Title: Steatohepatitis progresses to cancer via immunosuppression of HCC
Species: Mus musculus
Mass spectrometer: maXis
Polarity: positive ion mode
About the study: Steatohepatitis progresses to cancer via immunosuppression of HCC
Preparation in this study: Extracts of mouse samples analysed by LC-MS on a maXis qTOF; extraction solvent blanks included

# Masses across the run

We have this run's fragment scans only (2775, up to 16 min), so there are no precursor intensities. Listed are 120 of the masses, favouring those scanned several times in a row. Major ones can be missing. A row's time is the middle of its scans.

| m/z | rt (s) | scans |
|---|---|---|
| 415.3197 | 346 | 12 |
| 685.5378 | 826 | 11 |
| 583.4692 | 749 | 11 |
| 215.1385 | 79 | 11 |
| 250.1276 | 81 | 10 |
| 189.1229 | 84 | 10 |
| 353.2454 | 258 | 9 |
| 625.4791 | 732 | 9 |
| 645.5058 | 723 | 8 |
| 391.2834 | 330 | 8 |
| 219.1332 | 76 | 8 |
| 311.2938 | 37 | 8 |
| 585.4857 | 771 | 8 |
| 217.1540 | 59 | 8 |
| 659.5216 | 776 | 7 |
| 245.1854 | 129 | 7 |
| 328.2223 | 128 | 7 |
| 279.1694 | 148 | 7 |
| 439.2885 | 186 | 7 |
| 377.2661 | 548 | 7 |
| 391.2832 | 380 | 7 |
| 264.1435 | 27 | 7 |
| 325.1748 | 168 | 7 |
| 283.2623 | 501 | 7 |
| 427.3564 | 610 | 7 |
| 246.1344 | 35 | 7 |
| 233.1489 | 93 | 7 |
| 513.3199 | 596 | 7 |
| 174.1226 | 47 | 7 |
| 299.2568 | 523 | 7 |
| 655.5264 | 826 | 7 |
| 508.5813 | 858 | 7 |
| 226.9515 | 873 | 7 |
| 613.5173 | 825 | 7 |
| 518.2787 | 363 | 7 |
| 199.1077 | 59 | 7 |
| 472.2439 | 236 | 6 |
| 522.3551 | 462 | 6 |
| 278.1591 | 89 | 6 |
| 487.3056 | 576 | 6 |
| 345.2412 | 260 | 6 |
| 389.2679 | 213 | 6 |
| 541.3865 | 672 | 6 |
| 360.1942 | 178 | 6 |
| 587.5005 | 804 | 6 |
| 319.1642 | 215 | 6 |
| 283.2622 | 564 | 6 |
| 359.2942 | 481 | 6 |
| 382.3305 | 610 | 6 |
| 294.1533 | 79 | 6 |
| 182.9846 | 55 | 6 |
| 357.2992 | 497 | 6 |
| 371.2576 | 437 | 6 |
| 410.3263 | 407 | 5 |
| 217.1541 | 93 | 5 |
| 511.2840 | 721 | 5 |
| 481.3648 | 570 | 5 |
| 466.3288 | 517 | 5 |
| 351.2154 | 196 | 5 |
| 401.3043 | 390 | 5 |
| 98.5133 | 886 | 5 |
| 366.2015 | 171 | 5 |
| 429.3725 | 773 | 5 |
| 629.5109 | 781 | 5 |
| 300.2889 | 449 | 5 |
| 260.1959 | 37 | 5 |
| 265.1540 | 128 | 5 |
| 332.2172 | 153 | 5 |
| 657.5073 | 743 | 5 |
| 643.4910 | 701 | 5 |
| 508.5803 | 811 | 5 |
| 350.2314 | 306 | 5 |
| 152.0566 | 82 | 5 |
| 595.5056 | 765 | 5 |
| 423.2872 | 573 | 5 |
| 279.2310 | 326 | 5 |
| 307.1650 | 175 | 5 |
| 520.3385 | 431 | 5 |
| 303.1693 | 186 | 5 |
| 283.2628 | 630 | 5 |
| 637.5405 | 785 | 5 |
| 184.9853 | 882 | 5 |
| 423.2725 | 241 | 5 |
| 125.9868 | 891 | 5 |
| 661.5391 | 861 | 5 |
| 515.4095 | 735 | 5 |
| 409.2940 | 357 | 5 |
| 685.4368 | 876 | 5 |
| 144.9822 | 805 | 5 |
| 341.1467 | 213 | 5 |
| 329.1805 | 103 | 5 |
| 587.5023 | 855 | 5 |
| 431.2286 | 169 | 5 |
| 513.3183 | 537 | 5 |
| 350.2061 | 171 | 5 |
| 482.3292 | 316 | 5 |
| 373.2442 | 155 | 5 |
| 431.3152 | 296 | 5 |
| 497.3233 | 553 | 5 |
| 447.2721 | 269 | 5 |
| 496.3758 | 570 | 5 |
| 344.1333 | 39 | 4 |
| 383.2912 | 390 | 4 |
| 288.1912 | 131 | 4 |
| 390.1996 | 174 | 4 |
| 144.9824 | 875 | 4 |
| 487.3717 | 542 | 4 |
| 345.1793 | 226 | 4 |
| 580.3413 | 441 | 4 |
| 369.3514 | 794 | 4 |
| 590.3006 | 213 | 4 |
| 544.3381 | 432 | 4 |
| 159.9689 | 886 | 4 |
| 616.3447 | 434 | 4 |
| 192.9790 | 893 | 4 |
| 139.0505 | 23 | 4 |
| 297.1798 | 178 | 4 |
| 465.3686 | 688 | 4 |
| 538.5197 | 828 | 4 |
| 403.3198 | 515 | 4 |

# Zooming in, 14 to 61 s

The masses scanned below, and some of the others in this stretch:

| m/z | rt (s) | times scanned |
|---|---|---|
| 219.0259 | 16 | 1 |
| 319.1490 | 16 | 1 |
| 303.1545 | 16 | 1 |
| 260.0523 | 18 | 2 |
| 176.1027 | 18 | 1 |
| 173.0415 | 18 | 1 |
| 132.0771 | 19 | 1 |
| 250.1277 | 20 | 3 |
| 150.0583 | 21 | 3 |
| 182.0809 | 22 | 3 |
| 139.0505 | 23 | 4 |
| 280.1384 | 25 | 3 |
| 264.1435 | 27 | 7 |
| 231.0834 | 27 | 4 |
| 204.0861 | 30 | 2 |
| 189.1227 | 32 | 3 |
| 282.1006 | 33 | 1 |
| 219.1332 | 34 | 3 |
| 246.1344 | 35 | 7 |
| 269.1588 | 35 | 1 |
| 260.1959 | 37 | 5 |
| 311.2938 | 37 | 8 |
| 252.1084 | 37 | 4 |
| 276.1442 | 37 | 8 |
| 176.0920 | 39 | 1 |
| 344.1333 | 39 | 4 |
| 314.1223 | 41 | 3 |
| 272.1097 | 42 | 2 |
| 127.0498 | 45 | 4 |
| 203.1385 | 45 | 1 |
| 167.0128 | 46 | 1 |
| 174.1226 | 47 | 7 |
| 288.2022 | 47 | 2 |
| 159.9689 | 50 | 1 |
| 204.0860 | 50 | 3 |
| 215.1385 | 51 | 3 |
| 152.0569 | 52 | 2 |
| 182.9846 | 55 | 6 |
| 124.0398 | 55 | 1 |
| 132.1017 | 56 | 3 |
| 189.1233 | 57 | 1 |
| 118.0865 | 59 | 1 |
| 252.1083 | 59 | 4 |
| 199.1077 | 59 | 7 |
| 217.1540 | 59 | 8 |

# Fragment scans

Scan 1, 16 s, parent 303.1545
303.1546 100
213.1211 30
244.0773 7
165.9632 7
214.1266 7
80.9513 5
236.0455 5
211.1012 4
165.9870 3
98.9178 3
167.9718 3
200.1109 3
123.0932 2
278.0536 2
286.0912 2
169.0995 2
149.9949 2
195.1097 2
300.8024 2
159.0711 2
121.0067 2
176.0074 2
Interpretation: No formula scored well. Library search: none.

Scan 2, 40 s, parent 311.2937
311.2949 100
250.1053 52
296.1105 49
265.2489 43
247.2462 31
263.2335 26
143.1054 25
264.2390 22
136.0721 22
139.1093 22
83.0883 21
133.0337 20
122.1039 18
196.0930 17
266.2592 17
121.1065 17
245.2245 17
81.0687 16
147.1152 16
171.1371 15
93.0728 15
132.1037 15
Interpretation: Ion formula probably C20H39O2+. Much of the strong signal is not assigned to this ion.

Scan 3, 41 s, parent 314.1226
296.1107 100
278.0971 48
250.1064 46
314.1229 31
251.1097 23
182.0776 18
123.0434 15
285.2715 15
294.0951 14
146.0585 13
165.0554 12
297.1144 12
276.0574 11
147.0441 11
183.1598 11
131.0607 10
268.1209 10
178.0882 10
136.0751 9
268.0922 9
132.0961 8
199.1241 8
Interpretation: Ion formula probably C14H20NO7+.

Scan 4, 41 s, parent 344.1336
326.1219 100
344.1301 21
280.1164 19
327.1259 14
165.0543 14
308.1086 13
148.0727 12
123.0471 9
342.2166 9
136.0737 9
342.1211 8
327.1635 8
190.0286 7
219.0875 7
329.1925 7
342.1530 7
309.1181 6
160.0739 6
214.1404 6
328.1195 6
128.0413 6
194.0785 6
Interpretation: The ion is C15H22NO8+. This scan alone may not settle the call. Confidence 0.94.
Assigned peaks: 165.0543: C9H9O3+ | 219.0875: C9H15O6+ | 326.1219: C15H20NO7+ (loss of H2O)

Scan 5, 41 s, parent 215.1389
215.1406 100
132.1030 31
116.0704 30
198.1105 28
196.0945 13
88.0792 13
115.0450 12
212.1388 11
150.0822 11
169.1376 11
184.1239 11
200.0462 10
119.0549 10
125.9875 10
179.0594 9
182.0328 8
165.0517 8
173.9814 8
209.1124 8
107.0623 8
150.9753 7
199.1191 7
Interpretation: Ion formula probably C10H19N2O3+.

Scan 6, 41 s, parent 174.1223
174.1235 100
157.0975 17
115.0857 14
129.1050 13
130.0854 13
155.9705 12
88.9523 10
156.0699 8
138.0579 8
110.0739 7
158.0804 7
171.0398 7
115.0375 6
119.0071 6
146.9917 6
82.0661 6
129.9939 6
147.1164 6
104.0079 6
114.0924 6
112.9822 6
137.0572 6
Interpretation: Ion formula probably C7H16N3O2+. This scan alone may not settle the call.

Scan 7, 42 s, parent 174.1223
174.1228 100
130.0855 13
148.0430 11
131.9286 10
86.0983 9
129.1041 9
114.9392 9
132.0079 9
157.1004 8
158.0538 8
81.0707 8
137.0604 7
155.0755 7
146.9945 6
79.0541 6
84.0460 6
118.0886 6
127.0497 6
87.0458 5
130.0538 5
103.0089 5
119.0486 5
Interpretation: Ion formula probably C7H16N3O2+. This scan alone may not settle the call.

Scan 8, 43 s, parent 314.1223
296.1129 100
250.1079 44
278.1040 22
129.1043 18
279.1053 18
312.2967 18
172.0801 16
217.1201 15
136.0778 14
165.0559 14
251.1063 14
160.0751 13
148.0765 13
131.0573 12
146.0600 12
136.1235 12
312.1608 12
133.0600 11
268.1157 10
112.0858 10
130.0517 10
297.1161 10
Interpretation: The ion is C14H20NO7+. Confidence 0.93.
Assigned peaks: 146.0600: C9H8NO+ | 148.0765: C9H10NO+ | 160.0751: C10H10NO+ | 250.1079: C13H16NO4+ (loss of CH2O2 + H2O) | 278.1040: C14H16NO5+ (loss of 2 H2O) | 296.1129: C14H18NO6+ (loss of H2O)

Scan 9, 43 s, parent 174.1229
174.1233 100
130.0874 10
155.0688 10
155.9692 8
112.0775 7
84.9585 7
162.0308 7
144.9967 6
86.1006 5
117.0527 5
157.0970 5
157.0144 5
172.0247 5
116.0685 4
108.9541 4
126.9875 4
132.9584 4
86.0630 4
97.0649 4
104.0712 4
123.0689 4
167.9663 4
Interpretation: Ion formula probably C7H16N3O2+. This scan alone may not settle the call.

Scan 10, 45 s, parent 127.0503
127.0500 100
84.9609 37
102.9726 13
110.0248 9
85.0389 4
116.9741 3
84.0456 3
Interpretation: The ion is C5H7N2O2+. This scan alone may not settle the call.

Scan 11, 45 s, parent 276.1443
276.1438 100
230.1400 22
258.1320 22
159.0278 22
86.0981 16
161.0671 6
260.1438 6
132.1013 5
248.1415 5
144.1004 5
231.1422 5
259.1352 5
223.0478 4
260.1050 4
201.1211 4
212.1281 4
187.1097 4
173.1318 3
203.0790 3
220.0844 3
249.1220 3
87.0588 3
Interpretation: Ion formula probably C12H22NO6+. This scan alone may not settle the call.

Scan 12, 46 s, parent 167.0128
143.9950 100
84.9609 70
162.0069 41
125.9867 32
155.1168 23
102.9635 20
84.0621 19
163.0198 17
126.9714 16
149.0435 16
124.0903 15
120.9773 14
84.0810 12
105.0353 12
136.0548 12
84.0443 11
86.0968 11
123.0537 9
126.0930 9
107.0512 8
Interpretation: Reads as inorganic or metal-containing ion. This scan alone may not settle the call. Confidence 0.64.

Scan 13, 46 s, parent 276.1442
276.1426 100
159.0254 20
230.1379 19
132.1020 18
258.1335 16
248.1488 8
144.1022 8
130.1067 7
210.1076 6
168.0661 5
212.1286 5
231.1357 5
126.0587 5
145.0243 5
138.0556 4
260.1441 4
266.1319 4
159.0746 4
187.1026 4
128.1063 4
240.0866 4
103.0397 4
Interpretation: Ion formula probably C12H22NO6+.

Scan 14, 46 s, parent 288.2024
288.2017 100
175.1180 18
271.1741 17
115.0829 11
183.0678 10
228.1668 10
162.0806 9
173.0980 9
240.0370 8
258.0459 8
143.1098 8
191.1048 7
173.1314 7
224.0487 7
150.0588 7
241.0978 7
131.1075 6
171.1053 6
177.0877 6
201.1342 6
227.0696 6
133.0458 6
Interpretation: The ion is C12H26N5O3+. This scan alone may not settle the call.

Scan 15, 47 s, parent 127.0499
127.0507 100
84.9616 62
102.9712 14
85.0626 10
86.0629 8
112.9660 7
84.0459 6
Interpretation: Ion C5H7N2O2+, likely [M+H]+ of C5H6N2O2; structure open.

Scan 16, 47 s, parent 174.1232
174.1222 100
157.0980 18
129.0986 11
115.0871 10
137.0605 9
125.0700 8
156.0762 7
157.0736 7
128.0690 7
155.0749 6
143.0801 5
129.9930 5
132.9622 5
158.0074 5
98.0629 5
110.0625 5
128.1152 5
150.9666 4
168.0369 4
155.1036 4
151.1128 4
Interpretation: Mass differences fit NH3 to 157.0980. Low-mass fragments fit 115.0871 C5H11N2O+. No formula scored well. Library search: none.

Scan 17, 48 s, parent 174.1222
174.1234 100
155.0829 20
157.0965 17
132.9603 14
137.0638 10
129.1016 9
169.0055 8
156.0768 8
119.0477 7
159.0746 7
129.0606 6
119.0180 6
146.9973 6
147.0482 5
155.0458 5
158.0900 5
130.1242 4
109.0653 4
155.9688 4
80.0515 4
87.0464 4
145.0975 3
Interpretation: Ion formula probably C7H16N3O2+. This scan alone may not settle the call.

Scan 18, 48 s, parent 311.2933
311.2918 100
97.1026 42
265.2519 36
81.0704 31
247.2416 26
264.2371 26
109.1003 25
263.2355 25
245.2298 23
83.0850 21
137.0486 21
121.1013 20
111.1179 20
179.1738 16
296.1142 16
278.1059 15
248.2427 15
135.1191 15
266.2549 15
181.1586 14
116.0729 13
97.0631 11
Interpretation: Mass differences fit C2H6O to 265.2519. Low-mass fragments fit 109.1003 C8H13+, 83.0850 C6H11+, 81.0704 C6H9+. No formula scored well. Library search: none.

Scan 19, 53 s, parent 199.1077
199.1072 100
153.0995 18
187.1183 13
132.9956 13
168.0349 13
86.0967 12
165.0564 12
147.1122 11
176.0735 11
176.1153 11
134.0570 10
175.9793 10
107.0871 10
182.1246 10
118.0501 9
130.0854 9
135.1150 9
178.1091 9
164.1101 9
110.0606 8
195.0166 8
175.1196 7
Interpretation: Ion formula probably C9H15N2O3+.

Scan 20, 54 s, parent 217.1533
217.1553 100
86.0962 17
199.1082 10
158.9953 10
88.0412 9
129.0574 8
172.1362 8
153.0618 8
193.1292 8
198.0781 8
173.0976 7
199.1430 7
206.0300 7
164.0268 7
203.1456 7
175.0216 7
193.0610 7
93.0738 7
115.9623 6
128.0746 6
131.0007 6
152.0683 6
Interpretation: Ion formula probably C10H21N2O3+. This scan alone may not settle the call.

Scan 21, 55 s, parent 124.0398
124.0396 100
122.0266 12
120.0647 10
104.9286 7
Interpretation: Ion formula probably C6H6NO2+. This scan alone may not settle the call.

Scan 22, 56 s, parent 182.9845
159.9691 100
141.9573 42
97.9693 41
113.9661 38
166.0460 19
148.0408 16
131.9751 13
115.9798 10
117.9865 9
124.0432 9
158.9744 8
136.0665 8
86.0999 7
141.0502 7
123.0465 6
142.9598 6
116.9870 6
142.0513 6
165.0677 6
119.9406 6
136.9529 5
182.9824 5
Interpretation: Reads as inorganic or metal-containing ion. Confidence 0.80.

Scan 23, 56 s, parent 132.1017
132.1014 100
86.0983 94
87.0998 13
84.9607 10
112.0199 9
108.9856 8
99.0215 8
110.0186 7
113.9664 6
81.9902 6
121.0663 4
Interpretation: The ion is C6H14NO2+. This scan alone may not settle the call.

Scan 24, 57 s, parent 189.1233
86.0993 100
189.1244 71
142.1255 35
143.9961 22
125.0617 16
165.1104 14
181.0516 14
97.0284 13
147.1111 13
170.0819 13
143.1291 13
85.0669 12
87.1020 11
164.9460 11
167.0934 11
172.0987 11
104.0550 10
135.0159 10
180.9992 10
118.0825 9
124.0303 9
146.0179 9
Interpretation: Ion C8H17N2O3+, likely [M+H]+ of C8H16N2O3; structure open. Much of the strong signal is not assigned to this ion.

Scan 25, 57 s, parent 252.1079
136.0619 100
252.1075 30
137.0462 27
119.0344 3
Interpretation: Tentatively Deoxyadenosine, Nc1ncnc2c1ncn2C1CC(O)C(CO)O1 (C10H13N5O3, [M+H]+). Confidence 0.60.
Assigned peaks: 136.0619: C5H6N5+ | 137.0462: C5H5N4O+ | 252.1075: precursor
Structure candidates for C10H13N5O3 [M+H]+, most likely first: Deoxyadenosine, Nc1ncnc2c1ncn2C1CC(O)C(CO)O1: 0.60 | 5'-deoxyadenosine, CC1OC(n2cnc3c(N)ncnc32)C(O)C1O: 0.04 | cordycepin, Nc1ncnc2c1ncn2C1OC(CO)CC1O: 0.04 | none of these: 0.32

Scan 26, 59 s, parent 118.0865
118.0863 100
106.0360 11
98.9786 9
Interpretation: Ion formula probably C5H12NO2+. May be an in-source fragment.

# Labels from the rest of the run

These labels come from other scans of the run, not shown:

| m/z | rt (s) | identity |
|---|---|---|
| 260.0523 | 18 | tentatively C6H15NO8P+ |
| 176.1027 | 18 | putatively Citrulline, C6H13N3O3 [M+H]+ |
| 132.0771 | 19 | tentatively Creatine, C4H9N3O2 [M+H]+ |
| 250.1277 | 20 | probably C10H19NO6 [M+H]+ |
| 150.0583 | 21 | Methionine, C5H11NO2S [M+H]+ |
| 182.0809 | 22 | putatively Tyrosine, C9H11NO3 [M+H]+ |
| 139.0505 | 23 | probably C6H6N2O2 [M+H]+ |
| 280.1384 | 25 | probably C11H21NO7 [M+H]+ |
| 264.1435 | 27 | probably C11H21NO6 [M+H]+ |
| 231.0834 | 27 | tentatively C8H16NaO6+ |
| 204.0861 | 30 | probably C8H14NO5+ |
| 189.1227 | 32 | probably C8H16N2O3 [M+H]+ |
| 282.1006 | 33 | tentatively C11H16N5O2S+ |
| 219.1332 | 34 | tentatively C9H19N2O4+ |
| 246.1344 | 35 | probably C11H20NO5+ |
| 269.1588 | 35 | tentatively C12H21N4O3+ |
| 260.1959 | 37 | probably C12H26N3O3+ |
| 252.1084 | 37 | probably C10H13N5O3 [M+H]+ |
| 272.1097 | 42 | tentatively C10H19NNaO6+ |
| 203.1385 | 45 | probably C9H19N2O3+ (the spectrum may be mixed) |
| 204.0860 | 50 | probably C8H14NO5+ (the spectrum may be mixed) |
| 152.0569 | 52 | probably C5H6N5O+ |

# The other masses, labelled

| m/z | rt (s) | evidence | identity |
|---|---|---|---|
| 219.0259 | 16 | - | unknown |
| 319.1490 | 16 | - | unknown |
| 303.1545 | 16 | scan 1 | unknown |
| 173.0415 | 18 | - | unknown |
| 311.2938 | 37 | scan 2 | tentatively C20H39O2+ (the spectrum may be mixed) |
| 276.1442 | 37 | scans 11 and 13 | tentatively C12H22NO6+ |
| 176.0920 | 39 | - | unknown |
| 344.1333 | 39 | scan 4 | probably C15H22NO8+ |
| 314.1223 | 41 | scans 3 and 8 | tentatively C14H20NO7+ |
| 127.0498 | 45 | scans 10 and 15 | probably C5H6N2O2 [M+H]+ |
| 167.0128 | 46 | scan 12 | probably an inorganic or metal-containing ion |
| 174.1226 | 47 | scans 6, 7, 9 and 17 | tentatively C7H16N3O2+ |
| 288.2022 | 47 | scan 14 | probably C12H26N5O3+ |
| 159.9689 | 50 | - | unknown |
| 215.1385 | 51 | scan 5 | tentatively C10H19N2O3+ |
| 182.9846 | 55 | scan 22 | probably an inorganic or metal-containing ion |
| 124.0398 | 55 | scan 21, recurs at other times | tentatively C6H6NO2+ (perhaps background, or a peak's tail) |
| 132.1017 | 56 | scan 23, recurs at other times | probably C6H14NO2+ (perhaps background, or a peak's tail) |
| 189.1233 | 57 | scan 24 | probably C8H16N2O3 [M+H]+ (the spectrum may be mixed) |
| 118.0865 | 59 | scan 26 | tentatively C5H12NO2+ |
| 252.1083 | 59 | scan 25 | tentatively Deoxyadenosine, C10H13N5O3 [M+H]+ |
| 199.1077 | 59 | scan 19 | tentatively C9H15N2O3+ |
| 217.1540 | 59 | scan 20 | tentatively C10H21N2O3+ |